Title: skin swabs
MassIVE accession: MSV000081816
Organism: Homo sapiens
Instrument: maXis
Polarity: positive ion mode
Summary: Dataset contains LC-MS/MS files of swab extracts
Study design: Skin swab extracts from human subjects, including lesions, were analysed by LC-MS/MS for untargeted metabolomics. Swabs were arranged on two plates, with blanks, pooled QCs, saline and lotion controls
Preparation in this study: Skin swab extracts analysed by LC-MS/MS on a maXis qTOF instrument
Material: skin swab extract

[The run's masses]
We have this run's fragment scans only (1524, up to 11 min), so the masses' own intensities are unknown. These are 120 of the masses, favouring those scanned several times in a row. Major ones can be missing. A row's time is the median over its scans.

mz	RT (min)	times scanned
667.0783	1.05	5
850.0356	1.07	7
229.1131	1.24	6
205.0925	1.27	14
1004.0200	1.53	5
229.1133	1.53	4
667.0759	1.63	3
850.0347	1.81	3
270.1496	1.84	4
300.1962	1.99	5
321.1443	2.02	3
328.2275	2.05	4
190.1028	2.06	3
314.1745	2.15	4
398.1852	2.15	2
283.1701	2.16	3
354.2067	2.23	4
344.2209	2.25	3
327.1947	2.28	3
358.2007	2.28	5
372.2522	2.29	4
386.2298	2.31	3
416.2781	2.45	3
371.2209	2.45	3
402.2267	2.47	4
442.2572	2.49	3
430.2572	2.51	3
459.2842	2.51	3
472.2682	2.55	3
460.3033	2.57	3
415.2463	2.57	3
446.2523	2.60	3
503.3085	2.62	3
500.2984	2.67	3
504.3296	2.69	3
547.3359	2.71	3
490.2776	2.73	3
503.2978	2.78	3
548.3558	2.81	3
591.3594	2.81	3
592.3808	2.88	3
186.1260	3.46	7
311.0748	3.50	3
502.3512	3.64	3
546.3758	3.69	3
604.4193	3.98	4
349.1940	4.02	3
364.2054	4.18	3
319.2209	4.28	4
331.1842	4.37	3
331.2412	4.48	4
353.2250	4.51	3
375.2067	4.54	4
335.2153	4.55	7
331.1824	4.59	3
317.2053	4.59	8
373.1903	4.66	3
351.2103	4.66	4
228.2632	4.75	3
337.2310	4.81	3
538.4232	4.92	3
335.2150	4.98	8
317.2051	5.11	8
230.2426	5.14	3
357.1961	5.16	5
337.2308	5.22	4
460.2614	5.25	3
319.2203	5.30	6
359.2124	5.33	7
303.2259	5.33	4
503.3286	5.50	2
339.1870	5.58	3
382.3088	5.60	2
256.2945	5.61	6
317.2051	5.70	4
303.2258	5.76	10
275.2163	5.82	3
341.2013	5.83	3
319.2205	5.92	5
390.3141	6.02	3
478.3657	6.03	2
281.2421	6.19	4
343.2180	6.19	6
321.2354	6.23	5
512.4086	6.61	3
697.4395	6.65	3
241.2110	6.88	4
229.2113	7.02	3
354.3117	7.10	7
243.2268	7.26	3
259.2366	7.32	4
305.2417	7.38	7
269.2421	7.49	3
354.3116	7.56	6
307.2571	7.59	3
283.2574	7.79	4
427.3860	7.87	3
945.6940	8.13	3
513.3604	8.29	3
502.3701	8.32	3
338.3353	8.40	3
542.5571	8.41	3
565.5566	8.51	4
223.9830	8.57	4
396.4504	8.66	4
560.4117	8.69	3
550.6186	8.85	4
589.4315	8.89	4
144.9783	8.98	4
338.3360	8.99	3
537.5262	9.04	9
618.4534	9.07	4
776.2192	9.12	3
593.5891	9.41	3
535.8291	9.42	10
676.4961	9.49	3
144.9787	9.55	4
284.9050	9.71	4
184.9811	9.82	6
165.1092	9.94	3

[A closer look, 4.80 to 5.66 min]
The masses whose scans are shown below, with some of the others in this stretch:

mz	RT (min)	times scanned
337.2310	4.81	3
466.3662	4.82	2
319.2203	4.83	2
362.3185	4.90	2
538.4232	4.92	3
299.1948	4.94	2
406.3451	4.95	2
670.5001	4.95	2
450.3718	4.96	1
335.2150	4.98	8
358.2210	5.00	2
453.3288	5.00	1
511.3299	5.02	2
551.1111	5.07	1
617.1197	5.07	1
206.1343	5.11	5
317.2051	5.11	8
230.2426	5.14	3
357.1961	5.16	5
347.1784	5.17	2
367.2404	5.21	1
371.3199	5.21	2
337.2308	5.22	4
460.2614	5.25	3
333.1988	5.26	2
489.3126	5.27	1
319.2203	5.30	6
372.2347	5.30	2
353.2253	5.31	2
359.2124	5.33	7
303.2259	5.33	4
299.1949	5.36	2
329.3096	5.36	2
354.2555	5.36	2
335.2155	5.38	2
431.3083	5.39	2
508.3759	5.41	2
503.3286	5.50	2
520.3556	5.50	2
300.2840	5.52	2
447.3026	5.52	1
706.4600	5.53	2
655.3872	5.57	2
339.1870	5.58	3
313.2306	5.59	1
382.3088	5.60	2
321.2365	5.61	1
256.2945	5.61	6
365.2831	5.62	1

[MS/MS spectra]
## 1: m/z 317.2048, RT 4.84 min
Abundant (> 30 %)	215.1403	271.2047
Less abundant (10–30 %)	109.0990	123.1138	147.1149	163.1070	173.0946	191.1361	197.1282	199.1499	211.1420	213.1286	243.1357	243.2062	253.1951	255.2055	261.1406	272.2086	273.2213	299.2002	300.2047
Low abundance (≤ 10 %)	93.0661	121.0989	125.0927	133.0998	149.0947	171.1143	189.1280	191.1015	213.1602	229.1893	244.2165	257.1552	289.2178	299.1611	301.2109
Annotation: Mass differences fit C4H8 to 261.1406, C2H2O3 to 243.2062. Ranked ion formulas (unconfirmed): C18H30NaO3+, score 0.09.

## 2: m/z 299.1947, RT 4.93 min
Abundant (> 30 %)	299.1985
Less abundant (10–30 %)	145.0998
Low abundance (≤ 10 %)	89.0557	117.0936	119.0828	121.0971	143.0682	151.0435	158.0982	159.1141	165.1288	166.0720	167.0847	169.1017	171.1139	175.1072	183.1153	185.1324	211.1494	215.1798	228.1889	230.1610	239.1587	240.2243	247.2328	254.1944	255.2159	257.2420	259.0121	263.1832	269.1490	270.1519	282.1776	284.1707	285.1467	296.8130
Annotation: Ranked ion formulas (unconfirmed): C15H27N2O4+, score 0.12.

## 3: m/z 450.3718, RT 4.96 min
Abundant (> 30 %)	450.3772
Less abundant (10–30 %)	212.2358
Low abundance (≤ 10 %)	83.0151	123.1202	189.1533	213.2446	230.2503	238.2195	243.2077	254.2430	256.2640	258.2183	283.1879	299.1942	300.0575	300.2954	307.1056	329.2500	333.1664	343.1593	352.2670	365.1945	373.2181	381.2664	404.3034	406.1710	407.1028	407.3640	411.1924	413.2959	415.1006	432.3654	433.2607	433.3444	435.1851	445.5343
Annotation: Ranked ion formulas (unconfirmed): C31H48NO+, score 0.71. Assuming C31H48NO+: assigned product ions: 433.3444 C31H45O+, 352.2670 C24H34NO+, 256.2640 C16H34NO+, 243.2077 C18H27+, 230.2503 C14H32NO+, 212.2358 C14H30N+.

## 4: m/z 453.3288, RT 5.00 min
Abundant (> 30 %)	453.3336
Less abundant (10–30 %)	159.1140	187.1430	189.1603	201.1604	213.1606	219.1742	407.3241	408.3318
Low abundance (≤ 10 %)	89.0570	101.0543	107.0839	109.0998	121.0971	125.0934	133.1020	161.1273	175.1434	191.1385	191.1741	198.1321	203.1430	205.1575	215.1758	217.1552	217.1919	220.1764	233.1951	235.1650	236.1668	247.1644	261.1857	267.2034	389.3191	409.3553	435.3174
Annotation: Mass differences fit H2O to 435.3174, CH2O2 to 407.3241. Ranked ion formulas (unconfirmed): C25H45N2O5+, score 0.65. If right, neutral C25H44N2O5, [M+H]+. Assuming C25H45N2O5+: fragment formulas: 435.3174 C25H43N2O4+, 407.3241 C24H43N2O3+, 389.3191 C24H41N2O2+, 267.2034 C15H27N2O2+, 261.1857 C17H25O2+, 247.1644 C11H23N2O4+, 235.1650 C10H23N2O4+, 219.1742 C15H23O+, 217.1919 C11H25N2O2+, 217.1552 C10H21N2O3+, 215.1758 C11H23N2O2+, 213.1606 C11H21N2O2+, 205.1575 C14H21O+, 203.1430 C14H19O+, 201.1604 C10H21N2O2+, 191.1741 C9H23N2O2+, 191.1385 C8H19N2O3+, 189.1603 C9H21N2O2+, 187.1430 C9H19N2O2+, 175.1434 C8H19N2O2+, 161.1273 C7H17N2O2+, 159.1140 C7H15N2O2+, 133.1020 C10H13+, 121.0971 C4H13N2O2+, 109.0998 C8H13+, 107.0839 C8H11+.

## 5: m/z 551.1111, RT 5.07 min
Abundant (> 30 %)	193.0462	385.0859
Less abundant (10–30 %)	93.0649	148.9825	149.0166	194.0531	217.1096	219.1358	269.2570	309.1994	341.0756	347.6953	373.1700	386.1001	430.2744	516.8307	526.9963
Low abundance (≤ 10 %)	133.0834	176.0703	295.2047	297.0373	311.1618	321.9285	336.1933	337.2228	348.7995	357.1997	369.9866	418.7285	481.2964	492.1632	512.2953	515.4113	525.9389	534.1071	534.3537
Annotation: Tentative composition C28H23O12+. This scan alone may not settle the call. Some main peaks are unassigned, so the spectrum may be mixed.

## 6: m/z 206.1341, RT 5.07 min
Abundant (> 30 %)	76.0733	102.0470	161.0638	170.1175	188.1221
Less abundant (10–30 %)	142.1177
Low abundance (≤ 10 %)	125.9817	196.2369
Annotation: Mass differences fit H2O to 188.1221, CH2O2 + H2O to 142.1177.

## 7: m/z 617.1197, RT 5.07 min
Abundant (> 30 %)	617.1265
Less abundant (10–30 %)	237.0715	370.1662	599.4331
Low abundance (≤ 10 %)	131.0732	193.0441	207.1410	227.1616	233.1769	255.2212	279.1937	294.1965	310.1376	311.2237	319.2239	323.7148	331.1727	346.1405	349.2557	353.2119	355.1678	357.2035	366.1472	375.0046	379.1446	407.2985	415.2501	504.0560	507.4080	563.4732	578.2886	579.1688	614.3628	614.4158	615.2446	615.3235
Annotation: Tentative composition C30H26NaO13+. Another ion of the same compound would help confirm this.

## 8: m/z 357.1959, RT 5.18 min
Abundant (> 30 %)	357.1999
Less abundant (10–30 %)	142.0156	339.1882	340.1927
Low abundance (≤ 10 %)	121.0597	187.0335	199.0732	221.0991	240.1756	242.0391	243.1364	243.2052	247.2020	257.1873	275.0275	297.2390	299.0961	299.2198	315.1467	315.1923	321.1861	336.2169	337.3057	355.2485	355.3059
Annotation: Mass differences fit C3H6 to 315.1467. Ranked ion formulas (unconfirmed): C16H29N4O3S+, score 0.13.

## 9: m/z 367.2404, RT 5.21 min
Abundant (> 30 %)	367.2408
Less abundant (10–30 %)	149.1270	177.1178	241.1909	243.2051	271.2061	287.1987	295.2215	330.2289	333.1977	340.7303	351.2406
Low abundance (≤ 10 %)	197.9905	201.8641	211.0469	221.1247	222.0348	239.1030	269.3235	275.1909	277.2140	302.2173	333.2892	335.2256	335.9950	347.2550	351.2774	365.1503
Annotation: Tentative composition C19H36NaO5+. Another ion of the same compound would help confirm this.

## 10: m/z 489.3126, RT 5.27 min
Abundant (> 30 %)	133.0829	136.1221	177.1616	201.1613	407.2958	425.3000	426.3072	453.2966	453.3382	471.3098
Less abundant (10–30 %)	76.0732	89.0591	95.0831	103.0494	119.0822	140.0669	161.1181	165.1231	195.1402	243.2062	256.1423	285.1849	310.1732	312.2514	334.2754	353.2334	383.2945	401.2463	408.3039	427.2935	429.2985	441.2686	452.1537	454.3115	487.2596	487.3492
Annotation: Mass differences fit HCl to 453.3382, CH2O2 + H2O to 425.3000. Fragments with one fitting formula: 89.0591 C4H9O2+. Possible markers: 89.0591 (polyethylene glycol unit).

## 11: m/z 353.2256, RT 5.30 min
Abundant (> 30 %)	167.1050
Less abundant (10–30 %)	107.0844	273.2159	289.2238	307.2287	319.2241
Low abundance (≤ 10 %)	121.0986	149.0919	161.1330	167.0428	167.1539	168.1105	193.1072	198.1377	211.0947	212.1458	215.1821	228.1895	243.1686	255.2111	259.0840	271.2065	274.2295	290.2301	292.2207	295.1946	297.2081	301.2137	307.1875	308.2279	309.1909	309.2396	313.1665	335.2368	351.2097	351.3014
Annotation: Tentative composition C20H31O5+. The selected precursor is its M+2 isotope peak. (p = 0.51)

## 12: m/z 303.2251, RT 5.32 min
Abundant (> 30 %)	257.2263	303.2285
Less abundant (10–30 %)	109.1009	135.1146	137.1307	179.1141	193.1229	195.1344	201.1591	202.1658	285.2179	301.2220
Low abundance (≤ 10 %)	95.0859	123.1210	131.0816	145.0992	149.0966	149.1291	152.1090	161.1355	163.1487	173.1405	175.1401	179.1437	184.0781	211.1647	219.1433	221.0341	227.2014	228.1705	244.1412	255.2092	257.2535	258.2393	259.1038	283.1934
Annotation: Tentative composition C20H29O2+. The selected precursor is its M+2 isotope peak.

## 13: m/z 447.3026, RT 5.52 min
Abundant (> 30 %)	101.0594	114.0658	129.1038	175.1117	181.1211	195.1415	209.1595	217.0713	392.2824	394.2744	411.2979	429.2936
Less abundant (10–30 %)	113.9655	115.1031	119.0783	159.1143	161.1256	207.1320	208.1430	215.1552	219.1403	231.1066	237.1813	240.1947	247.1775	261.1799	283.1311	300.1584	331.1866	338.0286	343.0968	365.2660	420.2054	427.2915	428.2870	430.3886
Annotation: Mass differences fit H2O to 429.2936. Fragments with one fitting formula: 129.1038 C6H13N2O+.

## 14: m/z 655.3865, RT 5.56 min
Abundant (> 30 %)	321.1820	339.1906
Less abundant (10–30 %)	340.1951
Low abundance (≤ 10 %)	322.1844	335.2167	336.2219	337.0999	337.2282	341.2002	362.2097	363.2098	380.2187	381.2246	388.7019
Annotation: Tentative composition C40H56NaO6+. (p = 0.75).
Peak assignments: 335.2167: C18H32NaO4+; 339.1906: C20H28NaO3+

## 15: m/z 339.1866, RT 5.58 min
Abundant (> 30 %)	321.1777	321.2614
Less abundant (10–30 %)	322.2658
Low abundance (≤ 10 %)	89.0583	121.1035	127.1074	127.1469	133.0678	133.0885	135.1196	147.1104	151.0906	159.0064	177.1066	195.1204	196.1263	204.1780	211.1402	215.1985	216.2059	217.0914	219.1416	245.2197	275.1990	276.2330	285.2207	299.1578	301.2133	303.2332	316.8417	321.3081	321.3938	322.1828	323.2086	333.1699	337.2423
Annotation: Mass differences fit H2O to 321.1777. Fragments with one fitting formula: 89.0583 C4H9O2+.

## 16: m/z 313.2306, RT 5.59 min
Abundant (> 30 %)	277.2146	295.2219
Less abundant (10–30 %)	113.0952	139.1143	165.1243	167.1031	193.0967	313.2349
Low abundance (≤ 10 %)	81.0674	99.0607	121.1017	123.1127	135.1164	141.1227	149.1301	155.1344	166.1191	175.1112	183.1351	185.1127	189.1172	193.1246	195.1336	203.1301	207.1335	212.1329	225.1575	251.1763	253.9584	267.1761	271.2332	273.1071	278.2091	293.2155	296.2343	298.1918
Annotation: Mass differences fit H2O to 295.2219. Fragments with one fitting formula: 121.1017 C9H13+.

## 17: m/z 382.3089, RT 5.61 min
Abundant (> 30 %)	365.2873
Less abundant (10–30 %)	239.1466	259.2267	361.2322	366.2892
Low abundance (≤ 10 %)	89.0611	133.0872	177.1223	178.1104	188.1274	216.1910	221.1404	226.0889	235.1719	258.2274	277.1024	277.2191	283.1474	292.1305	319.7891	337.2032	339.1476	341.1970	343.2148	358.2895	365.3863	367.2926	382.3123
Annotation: Fragments with one fitting formula: 89.0611 C4H9O2+. Ranked ion formulas (unconfirmed): C26H40NO+, score 0.23.

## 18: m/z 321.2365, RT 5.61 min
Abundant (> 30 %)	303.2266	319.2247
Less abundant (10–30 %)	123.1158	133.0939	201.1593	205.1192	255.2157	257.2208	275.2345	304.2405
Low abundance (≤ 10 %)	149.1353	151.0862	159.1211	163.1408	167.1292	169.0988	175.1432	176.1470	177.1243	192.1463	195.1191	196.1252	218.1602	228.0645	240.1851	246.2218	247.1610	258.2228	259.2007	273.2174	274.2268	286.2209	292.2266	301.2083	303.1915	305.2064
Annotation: Mass differences fit H2O to 303.2266, CH2O2 + H2O to 257.2208. Ranked ion formulas (unconfirmed): C15H33N2O5+, score 0.81. If right, neutral C15H32N2O5, [M+H]+. Assuming C15H33N2O5+: peaks explained: 305.2064 C14H29N2O5+, 303.2266 C15H31N2O4+, 275.2345 C14H31N2O3+, 273.2174 C14H29N2O3+, 259.2007 C13H27N2O3+, 257.2208 C14H29N2O2+, 205.1192 C8H17N2O4+, 201.1593 C10H21N2O2+, 177.1243 C7H17N2O3+, 175.1432 C8H19N2O2+, 169.0988 C8H13N2O2+, 151.0862 C8H11N2O+, 123.1158 C9H15+.

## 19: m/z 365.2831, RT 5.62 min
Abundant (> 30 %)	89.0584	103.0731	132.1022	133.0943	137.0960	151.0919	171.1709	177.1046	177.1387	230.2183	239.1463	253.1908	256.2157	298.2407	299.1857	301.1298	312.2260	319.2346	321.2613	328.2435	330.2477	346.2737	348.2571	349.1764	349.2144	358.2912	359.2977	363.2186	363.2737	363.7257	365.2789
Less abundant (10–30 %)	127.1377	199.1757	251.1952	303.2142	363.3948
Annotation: Mass differences fit NH3 to 348.2571, H2O + NH3 to 330.2477. Fragments with one fitting formula: 89.0584 C4H9O2+. Possible markers: 89.0584 (polyethylene glycol unit).

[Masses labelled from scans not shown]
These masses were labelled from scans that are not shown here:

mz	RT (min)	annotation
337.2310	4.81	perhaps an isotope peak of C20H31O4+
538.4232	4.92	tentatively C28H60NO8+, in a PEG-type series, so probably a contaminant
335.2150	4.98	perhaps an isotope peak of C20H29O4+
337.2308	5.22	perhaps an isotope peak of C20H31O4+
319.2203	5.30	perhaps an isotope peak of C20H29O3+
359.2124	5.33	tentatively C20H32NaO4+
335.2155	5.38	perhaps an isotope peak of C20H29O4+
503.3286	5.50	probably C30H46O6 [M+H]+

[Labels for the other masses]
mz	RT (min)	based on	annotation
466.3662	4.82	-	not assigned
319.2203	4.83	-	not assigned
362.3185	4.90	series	likely an ethoxylated polymer, in a series 44.026 Da apart in neutral mass
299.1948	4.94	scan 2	not assigned
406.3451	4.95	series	likely an ethoxylated polymer, in a series 44.026 Da apart in neutral mass
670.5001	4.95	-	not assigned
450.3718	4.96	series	likely an ethoxylated polymer, in a series 44.026 Da apart in neutral mass
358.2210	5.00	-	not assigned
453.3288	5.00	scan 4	not assigned
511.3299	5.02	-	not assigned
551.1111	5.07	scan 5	tentatively C28H23O12+ (the spectrum may be mixed)
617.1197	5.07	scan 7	tentatively C30H26NaO13+
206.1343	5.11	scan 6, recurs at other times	not assigned (perhaps background, or a peak's tail)
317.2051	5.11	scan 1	not assigned
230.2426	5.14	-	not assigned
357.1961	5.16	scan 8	not assigned
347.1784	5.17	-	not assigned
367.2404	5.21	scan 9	tentatively C19H36NaO5+
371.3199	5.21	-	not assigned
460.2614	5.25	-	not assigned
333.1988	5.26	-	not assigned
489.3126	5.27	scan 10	not assigned
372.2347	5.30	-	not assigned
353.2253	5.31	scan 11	perhaps an isotope peak of C20H31O5+
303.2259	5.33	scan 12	perhaps an isotope peak of C20H29O2+
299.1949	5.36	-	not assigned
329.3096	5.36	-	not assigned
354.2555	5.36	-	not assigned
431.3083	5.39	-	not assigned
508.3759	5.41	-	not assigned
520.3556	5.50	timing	probably [M+NH4]+ of the molecule that gives 503.3286 (C30H46O6)
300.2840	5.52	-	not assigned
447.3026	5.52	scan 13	not assigned
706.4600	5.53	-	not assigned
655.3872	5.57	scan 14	tentatively C40H56NaO6+
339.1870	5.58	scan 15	not assigned
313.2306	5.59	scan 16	not assigned
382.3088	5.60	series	likely an ethoxylated polymer, in a series 44.026 Da apart in neutral mass
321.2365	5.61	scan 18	not assigned
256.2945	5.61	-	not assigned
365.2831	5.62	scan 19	not assigned

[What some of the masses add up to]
- At 5.50 min, 2 masses probably come from one molecule, C30H46O6: 503.3286 [M+H]+ and 520.3556 [M+NH4]+.